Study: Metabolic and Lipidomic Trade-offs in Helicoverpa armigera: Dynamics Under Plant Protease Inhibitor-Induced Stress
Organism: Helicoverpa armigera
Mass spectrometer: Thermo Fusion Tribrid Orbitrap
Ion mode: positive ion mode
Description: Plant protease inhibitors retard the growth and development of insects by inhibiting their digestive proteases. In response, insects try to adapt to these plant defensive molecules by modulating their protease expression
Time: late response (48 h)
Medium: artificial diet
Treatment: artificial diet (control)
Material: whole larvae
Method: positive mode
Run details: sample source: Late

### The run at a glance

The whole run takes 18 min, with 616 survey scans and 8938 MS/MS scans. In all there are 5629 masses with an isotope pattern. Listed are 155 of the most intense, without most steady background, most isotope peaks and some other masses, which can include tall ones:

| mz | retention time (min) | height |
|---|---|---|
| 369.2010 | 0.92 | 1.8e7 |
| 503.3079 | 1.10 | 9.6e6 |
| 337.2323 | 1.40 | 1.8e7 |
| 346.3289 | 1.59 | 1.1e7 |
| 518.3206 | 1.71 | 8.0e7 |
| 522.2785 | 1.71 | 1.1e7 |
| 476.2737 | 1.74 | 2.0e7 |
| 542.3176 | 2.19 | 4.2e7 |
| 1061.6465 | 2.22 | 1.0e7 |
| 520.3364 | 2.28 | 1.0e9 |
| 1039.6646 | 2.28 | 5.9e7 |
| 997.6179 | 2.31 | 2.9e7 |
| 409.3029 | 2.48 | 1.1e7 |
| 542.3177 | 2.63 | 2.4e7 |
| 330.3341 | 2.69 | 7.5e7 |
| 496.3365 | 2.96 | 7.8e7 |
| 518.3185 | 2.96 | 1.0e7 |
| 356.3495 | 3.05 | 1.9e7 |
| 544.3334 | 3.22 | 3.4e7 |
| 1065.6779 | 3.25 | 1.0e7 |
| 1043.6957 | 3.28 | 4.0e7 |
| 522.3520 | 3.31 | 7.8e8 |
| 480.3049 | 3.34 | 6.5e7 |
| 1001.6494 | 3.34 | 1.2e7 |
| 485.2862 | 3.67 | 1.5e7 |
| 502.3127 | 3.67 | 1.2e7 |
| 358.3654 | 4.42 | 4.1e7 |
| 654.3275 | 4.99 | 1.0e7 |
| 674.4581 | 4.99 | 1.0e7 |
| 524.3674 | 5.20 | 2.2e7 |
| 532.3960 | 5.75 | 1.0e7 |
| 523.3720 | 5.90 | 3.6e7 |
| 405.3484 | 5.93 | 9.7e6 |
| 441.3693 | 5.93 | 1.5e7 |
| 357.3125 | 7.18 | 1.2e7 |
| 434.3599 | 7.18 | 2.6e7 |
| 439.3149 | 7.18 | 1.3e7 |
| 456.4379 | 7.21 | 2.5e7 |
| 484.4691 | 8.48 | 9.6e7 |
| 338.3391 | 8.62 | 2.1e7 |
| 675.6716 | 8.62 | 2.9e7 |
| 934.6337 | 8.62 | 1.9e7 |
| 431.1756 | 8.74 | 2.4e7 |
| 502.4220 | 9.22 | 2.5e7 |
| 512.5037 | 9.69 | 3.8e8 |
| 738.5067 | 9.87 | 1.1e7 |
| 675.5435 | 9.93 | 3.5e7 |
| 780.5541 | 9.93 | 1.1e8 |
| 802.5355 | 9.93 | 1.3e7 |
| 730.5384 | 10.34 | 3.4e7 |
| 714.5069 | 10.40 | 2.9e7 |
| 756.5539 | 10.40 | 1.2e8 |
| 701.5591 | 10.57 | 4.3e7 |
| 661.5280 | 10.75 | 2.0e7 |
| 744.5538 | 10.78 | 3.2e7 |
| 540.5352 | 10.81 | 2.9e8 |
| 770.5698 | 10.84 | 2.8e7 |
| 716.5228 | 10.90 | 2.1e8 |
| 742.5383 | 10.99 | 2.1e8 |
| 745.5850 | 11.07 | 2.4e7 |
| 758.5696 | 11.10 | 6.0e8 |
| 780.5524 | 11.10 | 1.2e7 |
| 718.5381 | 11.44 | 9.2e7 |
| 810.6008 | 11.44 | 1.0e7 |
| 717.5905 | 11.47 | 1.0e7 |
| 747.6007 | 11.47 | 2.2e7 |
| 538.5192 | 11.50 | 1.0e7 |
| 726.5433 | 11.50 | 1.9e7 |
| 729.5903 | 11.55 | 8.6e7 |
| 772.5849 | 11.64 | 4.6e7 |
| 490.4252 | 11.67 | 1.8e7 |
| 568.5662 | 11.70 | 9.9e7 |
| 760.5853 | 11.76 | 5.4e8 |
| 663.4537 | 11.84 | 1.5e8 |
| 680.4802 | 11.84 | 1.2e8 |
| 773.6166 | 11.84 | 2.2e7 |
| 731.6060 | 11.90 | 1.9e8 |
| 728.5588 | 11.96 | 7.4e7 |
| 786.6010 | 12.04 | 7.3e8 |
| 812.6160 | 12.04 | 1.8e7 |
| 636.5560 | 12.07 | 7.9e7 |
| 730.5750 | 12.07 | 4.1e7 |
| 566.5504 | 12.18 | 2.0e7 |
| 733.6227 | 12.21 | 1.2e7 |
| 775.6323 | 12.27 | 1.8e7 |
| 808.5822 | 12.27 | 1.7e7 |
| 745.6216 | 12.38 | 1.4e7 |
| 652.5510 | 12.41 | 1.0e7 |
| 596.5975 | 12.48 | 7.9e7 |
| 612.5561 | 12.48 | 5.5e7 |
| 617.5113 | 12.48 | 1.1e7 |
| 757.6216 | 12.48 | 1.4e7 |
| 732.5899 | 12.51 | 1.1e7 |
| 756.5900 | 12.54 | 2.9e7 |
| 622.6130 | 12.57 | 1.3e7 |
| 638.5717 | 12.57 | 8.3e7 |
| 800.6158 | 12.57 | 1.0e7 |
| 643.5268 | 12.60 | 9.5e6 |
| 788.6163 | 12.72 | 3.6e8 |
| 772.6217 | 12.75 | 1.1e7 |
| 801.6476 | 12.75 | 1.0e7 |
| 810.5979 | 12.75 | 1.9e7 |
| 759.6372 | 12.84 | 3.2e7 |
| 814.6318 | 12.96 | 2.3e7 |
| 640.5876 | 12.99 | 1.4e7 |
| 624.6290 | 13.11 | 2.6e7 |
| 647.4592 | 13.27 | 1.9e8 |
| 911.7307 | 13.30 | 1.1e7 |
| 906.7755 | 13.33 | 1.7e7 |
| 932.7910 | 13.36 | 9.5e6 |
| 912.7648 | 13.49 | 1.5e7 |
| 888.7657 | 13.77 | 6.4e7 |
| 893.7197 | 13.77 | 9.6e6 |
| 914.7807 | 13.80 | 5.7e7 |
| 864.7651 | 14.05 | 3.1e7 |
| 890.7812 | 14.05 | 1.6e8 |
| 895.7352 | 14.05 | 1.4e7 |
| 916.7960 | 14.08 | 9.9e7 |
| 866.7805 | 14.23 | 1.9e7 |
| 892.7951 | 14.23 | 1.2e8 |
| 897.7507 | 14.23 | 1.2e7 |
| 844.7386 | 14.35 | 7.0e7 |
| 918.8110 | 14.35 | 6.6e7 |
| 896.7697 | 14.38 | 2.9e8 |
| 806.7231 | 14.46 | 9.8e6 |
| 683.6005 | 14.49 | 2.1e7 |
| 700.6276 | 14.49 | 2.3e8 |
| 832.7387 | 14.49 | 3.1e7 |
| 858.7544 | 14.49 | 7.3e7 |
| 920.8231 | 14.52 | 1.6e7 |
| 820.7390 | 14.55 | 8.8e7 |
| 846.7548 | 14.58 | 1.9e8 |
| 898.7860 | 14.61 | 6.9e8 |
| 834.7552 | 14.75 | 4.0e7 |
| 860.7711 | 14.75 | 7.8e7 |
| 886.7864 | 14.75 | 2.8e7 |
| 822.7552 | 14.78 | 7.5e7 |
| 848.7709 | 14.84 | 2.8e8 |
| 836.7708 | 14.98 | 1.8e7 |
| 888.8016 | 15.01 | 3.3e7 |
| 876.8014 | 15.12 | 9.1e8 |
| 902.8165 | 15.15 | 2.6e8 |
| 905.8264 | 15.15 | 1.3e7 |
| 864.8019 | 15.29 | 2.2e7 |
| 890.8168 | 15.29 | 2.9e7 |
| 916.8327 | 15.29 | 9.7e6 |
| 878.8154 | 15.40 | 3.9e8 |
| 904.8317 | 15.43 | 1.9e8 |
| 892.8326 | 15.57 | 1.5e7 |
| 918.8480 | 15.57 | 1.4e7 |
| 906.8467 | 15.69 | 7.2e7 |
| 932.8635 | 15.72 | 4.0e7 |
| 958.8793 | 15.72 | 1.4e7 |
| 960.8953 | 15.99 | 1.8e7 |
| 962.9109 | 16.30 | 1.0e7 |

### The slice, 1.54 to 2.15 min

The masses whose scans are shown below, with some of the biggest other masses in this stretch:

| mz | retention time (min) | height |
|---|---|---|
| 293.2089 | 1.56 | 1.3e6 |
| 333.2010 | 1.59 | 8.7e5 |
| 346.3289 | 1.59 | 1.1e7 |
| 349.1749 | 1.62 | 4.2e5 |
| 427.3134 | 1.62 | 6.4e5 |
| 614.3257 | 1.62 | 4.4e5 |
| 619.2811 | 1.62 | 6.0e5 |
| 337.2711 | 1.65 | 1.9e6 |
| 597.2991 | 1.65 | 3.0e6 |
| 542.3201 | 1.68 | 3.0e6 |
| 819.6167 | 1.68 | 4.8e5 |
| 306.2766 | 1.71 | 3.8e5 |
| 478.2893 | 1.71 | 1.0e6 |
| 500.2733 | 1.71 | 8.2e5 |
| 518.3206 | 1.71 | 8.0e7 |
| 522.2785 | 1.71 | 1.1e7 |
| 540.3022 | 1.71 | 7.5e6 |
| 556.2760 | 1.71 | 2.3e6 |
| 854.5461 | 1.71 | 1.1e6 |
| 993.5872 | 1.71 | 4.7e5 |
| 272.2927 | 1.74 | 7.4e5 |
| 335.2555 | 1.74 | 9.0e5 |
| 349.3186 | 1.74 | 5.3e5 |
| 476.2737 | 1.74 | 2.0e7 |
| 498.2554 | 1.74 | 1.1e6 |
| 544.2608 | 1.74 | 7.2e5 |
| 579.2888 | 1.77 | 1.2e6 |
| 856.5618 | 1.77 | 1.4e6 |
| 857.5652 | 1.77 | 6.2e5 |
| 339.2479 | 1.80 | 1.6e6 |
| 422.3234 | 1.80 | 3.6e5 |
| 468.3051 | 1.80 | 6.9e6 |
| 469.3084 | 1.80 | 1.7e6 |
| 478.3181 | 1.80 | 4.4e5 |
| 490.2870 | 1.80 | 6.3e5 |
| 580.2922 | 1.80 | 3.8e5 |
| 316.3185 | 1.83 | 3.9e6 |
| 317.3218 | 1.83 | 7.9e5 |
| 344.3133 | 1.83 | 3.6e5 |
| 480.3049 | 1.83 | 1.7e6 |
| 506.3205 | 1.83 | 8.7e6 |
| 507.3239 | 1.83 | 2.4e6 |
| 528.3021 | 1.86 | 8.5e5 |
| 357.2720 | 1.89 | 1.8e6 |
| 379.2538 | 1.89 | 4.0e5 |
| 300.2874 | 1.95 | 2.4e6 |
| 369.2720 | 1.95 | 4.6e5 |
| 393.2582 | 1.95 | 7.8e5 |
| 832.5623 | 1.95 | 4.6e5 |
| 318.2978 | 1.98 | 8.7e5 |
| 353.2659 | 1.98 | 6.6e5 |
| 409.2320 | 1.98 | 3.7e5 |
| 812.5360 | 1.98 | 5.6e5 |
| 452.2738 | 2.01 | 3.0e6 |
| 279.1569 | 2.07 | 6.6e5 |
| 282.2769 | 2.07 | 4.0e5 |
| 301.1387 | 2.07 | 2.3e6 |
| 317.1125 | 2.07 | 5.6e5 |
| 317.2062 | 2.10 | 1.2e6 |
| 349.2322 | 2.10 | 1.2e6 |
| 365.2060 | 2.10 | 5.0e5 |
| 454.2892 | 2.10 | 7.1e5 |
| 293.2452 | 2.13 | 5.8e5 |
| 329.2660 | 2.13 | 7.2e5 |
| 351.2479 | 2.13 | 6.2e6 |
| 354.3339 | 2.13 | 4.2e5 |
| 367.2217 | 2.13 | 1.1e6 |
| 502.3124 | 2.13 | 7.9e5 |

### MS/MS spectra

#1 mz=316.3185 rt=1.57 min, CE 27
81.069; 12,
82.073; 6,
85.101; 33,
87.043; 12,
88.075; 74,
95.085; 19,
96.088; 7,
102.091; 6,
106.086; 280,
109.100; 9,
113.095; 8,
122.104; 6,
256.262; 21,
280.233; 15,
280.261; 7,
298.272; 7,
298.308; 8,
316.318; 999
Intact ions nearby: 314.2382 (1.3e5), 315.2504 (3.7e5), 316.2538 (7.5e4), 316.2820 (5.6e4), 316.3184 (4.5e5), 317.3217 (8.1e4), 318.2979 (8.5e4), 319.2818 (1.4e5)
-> Ion formula C19H42NO2+; adduct and structure open. Confidence 1.00.
Peaks: 316.318 = precursor; 256.262 = C16H34NO+; 95.085 = C7H11+; 87.043 = C4H7O2+; 85.101 = C6H13+; 81.069 = C6H9+

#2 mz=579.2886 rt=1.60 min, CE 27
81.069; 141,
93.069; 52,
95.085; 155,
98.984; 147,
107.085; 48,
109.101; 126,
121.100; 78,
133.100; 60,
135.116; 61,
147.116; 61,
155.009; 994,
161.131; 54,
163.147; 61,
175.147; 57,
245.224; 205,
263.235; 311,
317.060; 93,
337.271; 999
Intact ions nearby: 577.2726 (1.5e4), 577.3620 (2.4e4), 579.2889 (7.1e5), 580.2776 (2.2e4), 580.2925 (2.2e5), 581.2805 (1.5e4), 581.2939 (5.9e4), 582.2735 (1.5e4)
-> Ion formula probably C27H48O11P+. This scan alone may not settle the call. Confidence 0.79.
Peaks: 337.271 = C21H37O3+; 263.235 = C18H31O+; 245.224 = C18H29+; 175.147 = C13H19+; 163.147 = C12H19+; 161.131 = C12H17+; 155.009 = C3H8O5P+; 147.116 = C11H15+; 135.116 = C10H15+; 133.100 = C10H13+; 121.100 = C9H13+; 109.101 = C8H13+; 107.085 = C8H11+; 98.984 = H4O4P+; 95.085 = C7H11+; 93.069 = C7H9+; 81.069 = C6H9+

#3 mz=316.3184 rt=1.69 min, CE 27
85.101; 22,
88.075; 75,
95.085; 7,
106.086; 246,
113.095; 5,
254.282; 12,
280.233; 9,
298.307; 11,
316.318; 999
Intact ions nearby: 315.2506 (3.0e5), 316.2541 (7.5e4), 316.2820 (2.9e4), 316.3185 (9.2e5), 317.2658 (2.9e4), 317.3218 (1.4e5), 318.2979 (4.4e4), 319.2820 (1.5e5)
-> Ion formula C19H42NO2+; adduct and structure open. Confidence 1.00.
Peaks: 316.318 = precursor; 298.307 = C19H40NO+; 254.282 = C17H36N+; 85.101 = C6H13+

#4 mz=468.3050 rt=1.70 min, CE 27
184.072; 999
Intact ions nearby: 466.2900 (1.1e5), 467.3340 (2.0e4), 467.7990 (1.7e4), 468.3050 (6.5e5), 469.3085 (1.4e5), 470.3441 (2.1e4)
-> Ion formula C22H47NO7P+; adduct and structure open. Confidence 1.00.
Peaks: 184.072 = C5H15NO4P+

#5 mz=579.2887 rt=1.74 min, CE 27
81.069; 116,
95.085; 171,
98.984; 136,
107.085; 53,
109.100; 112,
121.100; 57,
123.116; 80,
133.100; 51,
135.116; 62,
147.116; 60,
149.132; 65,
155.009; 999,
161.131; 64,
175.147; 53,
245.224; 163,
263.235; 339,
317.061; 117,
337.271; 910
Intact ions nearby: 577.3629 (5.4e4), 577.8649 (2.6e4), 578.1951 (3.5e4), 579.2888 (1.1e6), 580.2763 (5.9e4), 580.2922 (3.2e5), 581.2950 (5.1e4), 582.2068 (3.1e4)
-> Ion formula probably C27H48O11P+. Confidence 0.81. Class: Glycerophospholipids.
Peaks: 337.271 = C21H37O3+; 317.061 = C9H18O10P+; 263.235 = C18H31O+; 245.224 = C18H29+; 175.147 = C13H19+; 161.131 = C12H17+; 155.009 = C3H8O5P+; 149.132 = C11H17+; 147.116 = C11H15+; 135.116 = C10H15+; 133.100 = C10H13+; 123.116 = C9H15+; 121.100 = C9H13+; 109.100 = C8H13+; 107.085 = C8H11+; 98.984 = H4O4P+; 95.085 = C7H11+; 81.069 = C6H9+

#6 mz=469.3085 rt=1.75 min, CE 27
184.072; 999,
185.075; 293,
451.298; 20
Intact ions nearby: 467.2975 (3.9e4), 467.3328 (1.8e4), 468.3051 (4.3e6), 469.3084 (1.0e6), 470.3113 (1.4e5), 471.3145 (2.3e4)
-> Ion formula probably C22H47NO7P+. What was isolated is the M+1 isotope of that ion. Confidence 0.76.

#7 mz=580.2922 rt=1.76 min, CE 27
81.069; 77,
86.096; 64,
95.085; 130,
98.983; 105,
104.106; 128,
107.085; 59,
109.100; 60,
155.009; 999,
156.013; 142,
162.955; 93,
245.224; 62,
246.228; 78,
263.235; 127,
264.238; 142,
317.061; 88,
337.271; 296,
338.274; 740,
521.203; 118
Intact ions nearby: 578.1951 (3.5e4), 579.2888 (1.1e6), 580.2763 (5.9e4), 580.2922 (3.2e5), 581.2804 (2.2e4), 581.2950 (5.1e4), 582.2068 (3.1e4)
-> Ion C27H48O11P+, likely [M+H]+ of C27H47O11P; structure open. What was isolated is the M+1 isotope of that ion. Confidence 0.70.

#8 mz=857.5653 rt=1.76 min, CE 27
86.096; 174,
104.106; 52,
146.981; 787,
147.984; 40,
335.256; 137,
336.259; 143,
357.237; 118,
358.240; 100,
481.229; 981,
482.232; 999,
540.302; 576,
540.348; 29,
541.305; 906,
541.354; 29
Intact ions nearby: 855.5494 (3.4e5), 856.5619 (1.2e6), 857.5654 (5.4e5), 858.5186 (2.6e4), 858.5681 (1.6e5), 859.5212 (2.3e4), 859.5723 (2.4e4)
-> Low-mass fragments fit 104.106 C5H14NO+, 86.096 C5H12N+. Commonly read as 86.096 (leucine or isoleucine immonium), though other structures fit. No confident formula. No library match.

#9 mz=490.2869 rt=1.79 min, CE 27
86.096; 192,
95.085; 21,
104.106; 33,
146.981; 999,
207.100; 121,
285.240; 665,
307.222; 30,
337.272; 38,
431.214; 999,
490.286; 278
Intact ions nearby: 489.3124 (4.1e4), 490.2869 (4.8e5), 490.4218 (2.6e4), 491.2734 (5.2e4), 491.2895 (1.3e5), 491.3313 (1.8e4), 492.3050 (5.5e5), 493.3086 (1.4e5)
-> A weak lead: LPC 14:0, C22H46NO7P, [M+Na]+. Another ion of the same compound would help confirm this. Confidence 0.65.
Peaks: 490.286 = precursor; 431.214 = C19H37NaO7P+; 285.240 = C17H33O3+; 207.100 = C12H15O3+; 146.981 = C2H5NaO4P+; 86.096 = C5H12N+

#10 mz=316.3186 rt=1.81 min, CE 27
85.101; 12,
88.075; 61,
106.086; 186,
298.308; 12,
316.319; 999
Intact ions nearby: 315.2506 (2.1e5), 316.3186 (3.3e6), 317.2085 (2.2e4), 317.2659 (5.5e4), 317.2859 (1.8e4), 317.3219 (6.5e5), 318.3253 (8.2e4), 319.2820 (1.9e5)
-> Ion formula C19H42NO2+; adduct and structure open. Confidence 1.00.
Peaks: 316.319 = precursor; 298.308 = C19H40NO+; 85.101 = C6H13+

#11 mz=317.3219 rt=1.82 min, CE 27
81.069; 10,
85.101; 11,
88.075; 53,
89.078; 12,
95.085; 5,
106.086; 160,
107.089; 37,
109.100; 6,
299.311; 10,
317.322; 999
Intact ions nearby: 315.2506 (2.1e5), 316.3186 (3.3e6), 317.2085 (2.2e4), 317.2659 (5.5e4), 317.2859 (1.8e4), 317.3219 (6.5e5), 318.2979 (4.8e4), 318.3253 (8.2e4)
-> Ion formula C19H42NO2+; adduct and structure open. What was isolated is the M+1 isotope of that ion. Confidence 0.91.

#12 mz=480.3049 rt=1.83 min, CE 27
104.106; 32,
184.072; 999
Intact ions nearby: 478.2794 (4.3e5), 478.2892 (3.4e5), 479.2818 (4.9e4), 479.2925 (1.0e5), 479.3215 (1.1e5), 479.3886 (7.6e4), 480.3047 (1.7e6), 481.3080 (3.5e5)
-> A weak lead: LPC 15:1, C23H46NO7P, [M+H]+. The call may need more than this one scan. Confidence 0.56.
Peaks: 184.072 = C5H15NO4P+

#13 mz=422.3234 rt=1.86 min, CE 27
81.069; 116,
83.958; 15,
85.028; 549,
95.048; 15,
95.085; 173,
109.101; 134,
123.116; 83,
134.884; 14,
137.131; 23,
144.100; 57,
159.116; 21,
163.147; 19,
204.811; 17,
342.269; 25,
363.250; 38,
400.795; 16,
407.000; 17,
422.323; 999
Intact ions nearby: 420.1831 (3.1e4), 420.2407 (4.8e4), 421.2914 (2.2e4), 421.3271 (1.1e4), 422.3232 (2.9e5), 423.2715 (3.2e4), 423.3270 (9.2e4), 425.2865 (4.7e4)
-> Ion formula C25H44NO4+; adduct and structure open. Confidence 1.00.
Peaks: 422.323 = precursor; 363.250 = C22H35O4+; 144.100 = C7H14NO2+; 137.131 = C10H17+; 123.116 = C9H15+; 109.101 = C8H13+; 95.085 = C7H11+; 85.028 = C4H5O2+; 81.069 = C6H9+

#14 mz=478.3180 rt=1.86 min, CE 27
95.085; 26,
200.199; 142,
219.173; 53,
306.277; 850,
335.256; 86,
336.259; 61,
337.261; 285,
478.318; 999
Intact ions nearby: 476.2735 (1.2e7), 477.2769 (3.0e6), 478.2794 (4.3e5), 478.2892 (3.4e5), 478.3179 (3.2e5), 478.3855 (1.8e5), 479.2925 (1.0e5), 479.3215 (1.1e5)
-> Candidate ion formulas, none certain: C27H44NO6+ 0.21. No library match. The spectrum may be mixed.

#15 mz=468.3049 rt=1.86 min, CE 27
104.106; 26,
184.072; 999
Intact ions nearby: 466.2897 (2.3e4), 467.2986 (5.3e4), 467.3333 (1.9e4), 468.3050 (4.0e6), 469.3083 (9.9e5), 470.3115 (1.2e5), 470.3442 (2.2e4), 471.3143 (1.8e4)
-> Appears at about the same time as scan 9, and together they fit one molecule, C22H46NO7P, as [M+Na]+ there and [M+H]+ here. That would make the ion C22H47NO7P+.
Peaks: 184.072 = C5H15NO4P+

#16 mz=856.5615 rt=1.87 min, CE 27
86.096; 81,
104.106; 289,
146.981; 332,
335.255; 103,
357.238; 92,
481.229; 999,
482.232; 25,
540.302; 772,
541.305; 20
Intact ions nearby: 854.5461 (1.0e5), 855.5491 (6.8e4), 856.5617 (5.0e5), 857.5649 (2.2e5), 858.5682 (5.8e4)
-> Low-mass fragments fit 104.106 C5H14NO+, 86.096 C5H12N+. Commonly read as 104.106 (choline), though other structures fit. No confident formula. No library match.

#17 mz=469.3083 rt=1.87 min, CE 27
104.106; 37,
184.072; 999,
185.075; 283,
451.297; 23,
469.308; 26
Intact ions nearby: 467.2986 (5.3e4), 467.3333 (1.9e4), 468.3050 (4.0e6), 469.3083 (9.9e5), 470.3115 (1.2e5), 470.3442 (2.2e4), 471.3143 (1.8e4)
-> Ion formula C22H47NO7P+; adduct and structure open. What was isolated is the M+1 isotope of that ion. Confidence 0.92.

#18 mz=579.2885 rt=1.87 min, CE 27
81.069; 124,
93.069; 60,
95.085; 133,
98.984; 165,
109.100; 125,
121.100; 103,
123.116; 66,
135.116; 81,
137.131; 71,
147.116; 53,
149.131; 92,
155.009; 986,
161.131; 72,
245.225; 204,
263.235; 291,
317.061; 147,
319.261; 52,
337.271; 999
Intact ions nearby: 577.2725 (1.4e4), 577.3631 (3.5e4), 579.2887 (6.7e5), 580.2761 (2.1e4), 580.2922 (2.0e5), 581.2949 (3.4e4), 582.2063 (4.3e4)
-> Ion formula probably C27H48O11P+. This scan alone may not settle the call. Confidence 0.79.
Peaks: 337.271 = C21H37O3+; 319.261 = C21H35O2+; 317.061 = C9H18O10P+; 263.235 = C18H31O+; 245.225 = C18H29+; 161.131 = C12H17+; 155.009 = C3H8O5P+; 149.131 = C11H17+; 147.116 = C11H15+; 137.131 = C10H17+; 135.116 = C10H15+; 123.116 = C9H15+; 121.100 = C9H13+; 109.100 = C8H13+; 98.984 = H4O4P+; 95.085 = C7H11+; 93.069 = C7H9+; 81.069 = C6H9+

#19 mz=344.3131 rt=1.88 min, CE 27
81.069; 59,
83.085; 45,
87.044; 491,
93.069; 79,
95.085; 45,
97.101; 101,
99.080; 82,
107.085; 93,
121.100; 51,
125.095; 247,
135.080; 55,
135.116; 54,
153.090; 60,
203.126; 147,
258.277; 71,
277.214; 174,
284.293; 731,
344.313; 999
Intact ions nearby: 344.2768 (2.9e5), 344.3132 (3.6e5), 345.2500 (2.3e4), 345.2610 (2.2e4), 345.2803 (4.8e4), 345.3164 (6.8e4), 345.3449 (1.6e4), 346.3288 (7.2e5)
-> Ion formula probably C20H42NO3+. Confidence 0.72.
Peaks: 344.313 = precursor; 284.293 = C18H38NO+; 258.277 = C16H36NO+; 153.090 = C9H13O2+; 135.116 = C10H15+; 135.080 = C9H11O+; 125.095 = C8H13O+; 121.100 = C9H13+; 107.085 = C8H11+; 99.080 = C6H11O+; 97.101 = C7H13+; 95.085 = C7H11+; 93.069 = C7H9+; 87.044 = C4H7O2+; 83.085 = C6H11+; 81.069 = C6H9+

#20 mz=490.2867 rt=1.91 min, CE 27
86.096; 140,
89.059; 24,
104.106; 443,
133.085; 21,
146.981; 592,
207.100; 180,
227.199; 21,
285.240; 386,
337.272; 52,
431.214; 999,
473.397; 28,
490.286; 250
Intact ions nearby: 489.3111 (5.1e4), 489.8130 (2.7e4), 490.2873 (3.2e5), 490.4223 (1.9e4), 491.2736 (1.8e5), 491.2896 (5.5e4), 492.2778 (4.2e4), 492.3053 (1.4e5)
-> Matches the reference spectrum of LPC 14:0: C22H46NO7P, ion [M+Na]+.
Peaks: 490.286 = precursor; 431.214 = C19H37NaO7P+; 285.240 = C17H33O3+; 146.981 = C2H5NaO4P+; 104.106 = C5H14NO+; 86.096 = C5H12N+

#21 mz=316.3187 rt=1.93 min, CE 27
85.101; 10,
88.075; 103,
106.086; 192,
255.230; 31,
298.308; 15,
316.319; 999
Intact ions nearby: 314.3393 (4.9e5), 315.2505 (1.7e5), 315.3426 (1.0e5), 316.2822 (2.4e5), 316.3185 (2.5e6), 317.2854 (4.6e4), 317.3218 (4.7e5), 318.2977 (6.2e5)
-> Ion formula C19H42NO2+; adduct and structure open. This scan alone may not settle the call. Confidence 0.95.
Peaks: 316.319 = precursor; 298.308 = C19H40NO+; 85.101 = C6H13+

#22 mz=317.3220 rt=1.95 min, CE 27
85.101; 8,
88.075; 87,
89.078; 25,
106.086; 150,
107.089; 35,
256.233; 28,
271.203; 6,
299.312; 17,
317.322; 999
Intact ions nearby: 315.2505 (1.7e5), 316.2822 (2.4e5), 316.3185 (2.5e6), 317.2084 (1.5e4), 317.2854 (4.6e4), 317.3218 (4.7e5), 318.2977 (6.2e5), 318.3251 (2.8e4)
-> Ion formula C19H42NO2+; adduct and structure open. What was isolated is the M+1 isotope of that ion. Confidence 0.93.

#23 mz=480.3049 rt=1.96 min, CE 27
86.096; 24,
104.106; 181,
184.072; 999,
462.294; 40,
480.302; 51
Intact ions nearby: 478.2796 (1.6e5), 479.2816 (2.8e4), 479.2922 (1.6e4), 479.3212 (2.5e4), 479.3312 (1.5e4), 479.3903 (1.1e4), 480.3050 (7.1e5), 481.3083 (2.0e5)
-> A weak lead: LPC 15:1, C23H46NO7P, [M+H]+. The call may need more than this one scan. Confidence 0.52.
Peaks: 480.302 = precursor; 184.072 = C5H15NO4P+; 104.106 = C5H14NO+

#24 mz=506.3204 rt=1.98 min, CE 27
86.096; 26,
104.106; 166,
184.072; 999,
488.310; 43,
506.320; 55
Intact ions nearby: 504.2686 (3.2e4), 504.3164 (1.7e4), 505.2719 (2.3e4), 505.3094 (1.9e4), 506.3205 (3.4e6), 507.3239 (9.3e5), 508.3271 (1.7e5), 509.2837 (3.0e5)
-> A weak lead: LPC 17:2, C25H48NO7P, [M+H]+. This scan alone may not settle the call. Confidence 0.92.
Peaks: 506.320 = precursor; 488.310 = C25H47NO6P+; 184.072 = C5H15NO4P+; 104.106 = C5H14NO+

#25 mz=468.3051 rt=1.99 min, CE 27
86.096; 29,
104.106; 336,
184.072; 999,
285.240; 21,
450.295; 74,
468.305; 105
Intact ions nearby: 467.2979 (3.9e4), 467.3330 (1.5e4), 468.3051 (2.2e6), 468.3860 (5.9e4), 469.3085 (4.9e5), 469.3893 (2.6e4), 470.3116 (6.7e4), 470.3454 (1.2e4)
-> Comes out with scan 20, and together they fit one molecule, C22H46NO7P, as [M+Na]+ there and [M+H]+ here. [M+H]+ of LPC 14:0, C22H46NO7P; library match, given at the level the spectrum supports.
Peaks: 468.305 = precursor; 450.295 = C22H45NO6P+; 285.240 = C17H33O3+; 184.072 = C5H15NO4P+; 104.106 = C5H14NO+; 86.096 = C5H12N+

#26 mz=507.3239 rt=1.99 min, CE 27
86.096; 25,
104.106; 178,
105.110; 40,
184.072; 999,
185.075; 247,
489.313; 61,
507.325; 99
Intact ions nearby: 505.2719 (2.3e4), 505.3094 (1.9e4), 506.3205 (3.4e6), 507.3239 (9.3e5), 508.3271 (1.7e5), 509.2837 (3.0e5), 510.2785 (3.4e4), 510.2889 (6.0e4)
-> A weak lead: LPC 17:2, C25H48NO7P, [M+H]+. What was isolated is the M+1 isotope of that ion. Confidence 0.79.

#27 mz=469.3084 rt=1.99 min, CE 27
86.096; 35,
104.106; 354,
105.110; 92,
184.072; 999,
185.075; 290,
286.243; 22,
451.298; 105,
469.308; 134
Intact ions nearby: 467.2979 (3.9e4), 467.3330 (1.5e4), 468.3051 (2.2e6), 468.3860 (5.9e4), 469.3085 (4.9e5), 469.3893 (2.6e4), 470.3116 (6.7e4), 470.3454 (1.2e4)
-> Ion formula C22H47NO7P+; adduct and structure open. What was isolated is the M+1 isotope of that ion. Confidence 0.92.

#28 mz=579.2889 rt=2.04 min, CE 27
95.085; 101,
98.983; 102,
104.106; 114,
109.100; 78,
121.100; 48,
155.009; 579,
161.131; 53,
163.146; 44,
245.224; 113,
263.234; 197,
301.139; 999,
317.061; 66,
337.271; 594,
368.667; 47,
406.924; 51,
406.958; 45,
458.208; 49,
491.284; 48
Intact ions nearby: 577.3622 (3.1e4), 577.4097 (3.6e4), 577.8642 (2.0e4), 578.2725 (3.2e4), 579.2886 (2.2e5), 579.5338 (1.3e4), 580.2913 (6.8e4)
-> Ion formula probably C27H48O11P+. This scan alone may not settle the call. Confidence 0.78.
Peaks: 337.271 = C21H37O3+; 301.139 = C11H26O7P+; 263.234 = C18H31O+; 245.224 = C18H29+; 163.146 = C12H19+; 161.131 = C12H17+; 155.009 = C3H8O5P+; 121.100 = C9H13+; 109.100 = C8H13+; 98.983 = H4O4P+; 95.085 = C7H11+

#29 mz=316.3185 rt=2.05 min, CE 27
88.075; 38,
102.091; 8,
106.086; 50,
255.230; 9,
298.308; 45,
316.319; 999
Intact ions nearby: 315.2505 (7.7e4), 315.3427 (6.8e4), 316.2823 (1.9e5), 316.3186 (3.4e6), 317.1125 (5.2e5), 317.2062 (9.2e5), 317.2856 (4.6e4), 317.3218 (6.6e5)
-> Ion formula C19H42NO2+; adduct and structure open. Confidence 1.00.
Peaks: 316.319 = precursor; 298.308 = C19H40NO+

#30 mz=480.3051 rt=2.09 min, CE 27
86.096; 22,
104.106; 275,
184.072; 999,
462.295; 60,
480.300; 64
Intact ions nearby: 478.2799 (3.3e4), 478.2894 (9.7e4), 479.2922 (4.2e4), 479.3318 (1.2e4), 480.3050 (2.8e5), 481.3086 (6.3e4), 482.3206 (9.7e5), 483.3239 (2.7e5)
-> C23H46NO7P, seen as [M+H]+: LPC 15:1. Double-bond position and branching are not determined.
Peaks: 462.295 = C23H45NO6P+; 184.072 = C5H15NO4P+; 104.106 = C5H14NO+; 86.096 = C5H12N+

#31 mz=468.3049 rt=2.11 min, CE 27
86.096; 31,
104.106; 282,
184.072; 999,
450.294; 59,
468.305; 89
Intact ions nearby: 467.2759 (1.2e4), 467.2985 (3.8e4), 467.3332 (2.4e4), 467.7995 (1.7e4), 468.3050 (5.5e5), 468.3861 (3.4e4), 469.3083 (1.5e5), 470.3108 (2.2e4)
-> Appears at about the same time as scan 20, and together they fit one molecule, C22H46NO7P, as [M+Na]+ there and [M+H]+ here. The ion is then C22H47NO7P+.
Peaks: 468.305 = precursor; 450.294 = C22H45NO6P+; 184.072 = C5H15NO4P+; 104.106 = C5H14NO+

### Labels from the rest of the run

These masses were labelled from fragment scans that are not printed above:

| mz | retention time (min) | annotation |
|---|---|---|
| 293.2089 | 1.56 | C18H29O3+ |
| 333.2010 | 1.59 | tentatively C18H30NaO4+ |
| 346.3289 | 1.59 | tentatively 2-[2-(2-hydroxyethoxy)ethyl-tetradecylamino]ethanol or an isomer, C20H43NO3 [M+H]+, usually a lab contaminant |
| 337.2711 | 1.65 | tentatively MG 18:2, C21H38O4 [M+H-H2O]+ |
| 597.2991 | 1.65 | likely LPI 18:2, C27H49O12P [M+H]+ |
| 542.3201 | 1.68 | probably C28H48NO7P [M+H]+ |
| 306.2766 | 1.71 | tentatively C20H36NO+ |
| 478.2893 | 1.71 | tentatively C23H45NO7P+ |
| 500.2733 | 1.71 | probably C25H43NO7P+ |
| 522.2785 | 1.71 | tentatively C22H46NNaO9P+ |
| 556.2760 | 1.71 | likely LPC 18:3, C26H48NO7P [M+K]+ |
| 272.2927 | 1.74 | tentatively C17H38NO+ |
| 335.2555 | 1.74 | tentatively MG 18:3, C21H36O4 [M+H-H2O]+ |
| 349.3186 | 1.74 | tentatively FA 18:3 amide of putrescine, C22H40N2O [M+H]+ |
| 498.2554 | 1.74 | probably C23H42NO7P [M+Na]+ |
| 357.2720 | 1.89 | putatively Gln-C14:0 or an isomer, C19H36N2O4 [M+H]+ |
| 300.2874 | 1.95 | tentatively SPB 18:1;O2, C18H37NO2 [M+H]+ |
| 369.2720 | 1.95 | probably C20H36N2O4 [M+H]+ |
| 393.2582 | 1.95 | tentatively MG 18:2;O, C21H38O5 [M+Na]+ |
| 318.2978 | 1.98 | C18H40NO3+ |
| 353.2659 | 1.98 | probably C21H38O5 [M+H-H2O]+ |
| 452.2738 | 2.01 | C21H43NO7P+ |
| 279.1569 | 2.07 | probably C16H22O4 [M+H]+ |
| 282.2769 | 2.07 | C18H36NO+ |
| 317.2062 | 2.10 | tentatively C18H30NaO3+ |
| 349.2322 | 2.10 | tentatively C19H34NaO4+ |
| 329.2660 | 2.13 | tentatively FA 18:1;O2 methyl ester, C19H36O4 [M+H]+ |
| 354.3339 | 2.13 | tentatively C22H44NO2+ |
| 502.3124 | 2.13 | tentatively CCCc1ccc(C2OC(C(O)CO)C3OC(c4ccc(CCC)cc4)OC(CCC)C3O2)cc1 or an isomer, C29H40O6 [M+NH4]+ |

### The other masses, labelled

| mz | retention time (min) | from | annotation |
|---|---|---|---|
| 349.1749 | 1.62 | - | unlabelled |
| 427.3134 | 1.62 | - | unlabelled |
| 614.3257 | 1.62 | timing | probably [M+NH4]+ of the molecule that gives 597.2991 (likely LPI 18:2) |
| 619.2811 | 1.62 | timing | probably [M+Na]+ of the molecule that gives 597.2991 (likely LPI 18:2) |
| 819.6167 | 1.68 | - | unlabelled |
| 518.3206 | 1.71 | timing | probably [M+H]+ of the molecule that gives 556.2760 (likely LPC 18:3) |
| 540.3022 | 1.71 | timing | probably [M+Na]+ of the molecule that gives 556.2760 (likely LPC 18:3) |
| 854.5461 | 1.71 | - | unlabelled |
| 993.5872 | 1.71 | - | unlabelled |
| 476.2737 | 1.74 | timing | probably [M+H]+ of the molecule that gives 498.2554 (C23H42NO7P) |
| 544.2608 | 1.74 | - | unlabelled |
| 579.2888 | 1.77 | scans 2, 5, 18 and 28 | tentatively C27H48O11P+ |
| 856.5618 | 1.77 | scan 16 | unlabelled |
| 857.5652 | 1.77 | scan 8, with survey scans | probably an isotope peak of 856.5618 |
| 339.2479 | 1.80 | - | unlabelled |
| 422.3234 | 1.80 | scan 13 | C25H44NO4+ |
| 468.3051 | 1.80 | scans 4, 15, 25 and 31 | putatively LPC 14:0, C22H46NO7P [M+H]+ |
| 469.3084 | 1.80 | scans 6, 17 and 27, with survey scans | probably an isotope peak of 468.3051 |
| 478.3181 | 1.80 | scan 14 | unlabelled |
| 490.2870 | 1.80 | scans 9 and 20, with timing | probably [M+Na]+ of the molecule that gives 468.3051 (putatively LPC 14:0) |
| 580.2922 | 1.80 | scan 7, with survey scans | probably an isotope peak of 579.2888 |
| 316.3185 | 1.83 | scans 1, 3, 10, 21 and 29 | C19H42NO2+ |
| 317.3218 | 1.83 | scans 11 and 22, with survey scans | probably an isotope peak of 316.3185 |
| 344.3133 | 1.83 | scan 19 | tentatively C20H42NO3+ |
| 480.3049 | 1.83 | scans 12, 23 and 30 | putatively LPC 15:1, C23H46NO7P [M+H]+ |
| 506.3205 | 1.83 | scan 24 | tentatively LPC 17:2, C25H48NO7P [M+H]+ |
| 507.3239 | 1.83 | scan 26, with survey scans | probably an isotope peak of 506.3205 |
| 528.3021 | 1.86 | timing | probably [M+Na]+ of the molecule that gives 506.3205 (tentatively LPC 17:2) |
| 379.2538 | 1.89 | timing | probably [M+Na]+ of the molecule that gives 357.2720 (putatively Gln-C14:0 or an isomer) |
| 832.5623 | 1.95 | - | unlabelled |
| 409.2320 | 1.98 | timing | probably [M+K]+ of the molecule that gives 393.2582 (tentatively MG 18:2;O) |
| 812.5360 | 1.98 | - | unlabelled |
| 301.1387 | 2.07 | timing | probably [M+Na]+ of the molecule that gives 279.1569 (C16H22O4) |
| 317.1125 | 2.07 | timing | probably [M+K]+ of the molecule that gives 279.1569 (C16H22O4) |
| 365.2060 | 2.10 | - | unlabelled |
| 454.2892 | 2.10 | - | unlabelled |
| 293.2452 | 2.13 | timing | probably [M+H-2H2O]+ of the molecule that gives 329.2660 (tentatively FA 18:1;O2 methyl ester) |
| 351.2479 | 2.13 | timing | probably [M+Na]+ of the molecule that gives 329.2660 (tentatively FA 18:1;O2 methyl ester) |
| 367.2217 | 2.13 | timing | probably [M+K]+ of the molecule that gives 329.2660 (tentatively FA 18:1;O2 methyl ester) |

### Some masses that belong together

- At 1.65 min, 3 masses probably come from one molecule, likely LPI 18:2 (C27H49O12P): 597.2991 [M+H]+, 619.2811 [M+Na]+ and 614.3257 [M+NH4]+.
- At 1.71 min, 3 masses probably come from one molecule, likely LPC 18:3 (C26H48NO7P): 556.2760 [M+K]+, 518.3206 [M+H]+ and 540.3022 [M+Na]+.
- At 1.74 min, 2 masses probably come from one molecule, C23H42NO7P: 498.2554 [M+Na]+ and 476.2737 [M+H]+.
- At 1.80 min, 2 masses probably come from one molecule, putatively LPC 14:0 (C22H46NO7P): 468.3051 [M+H]+ and 490.2870 [M+Na]+.
- At 1.83 min, 2 masses probably come from one molecule, tentatively LPC 17:2 (C25H48NO7P): 506.3205 [M+H]+ and 528.3021 [M+Na]+.
- At 1.89 min, 2 masses probably come from one molecule, putatively Gln-C14:0 or an isomer (C19H36N2O4): 357.2720 [M+H]+ and 379.2538 [M+Na]+.
- At 1.95 min, 2 masses probably come from one molecule, tentatively MG 18:2;O (C21H38O5): 393.2582 [M+Na]+ and 409.2320 [M+K]+.
- At 2.07 min, 3 masses probably come from one molecule, C16H22O4: 279.1569 [M+H]+, 301.1387 [M+Na]+ and 317.1125 [M+K]+.
- At 2.13 min, 4 masses probably come from one molecule, tentatively FA 18:1;O2 methyl ester (C19H36O4): 329.2660 [M+H]+, 351.2479 [M+Na]+, 367.2217 [M+K]+ and 293.2452 [M+H-2H2O]+.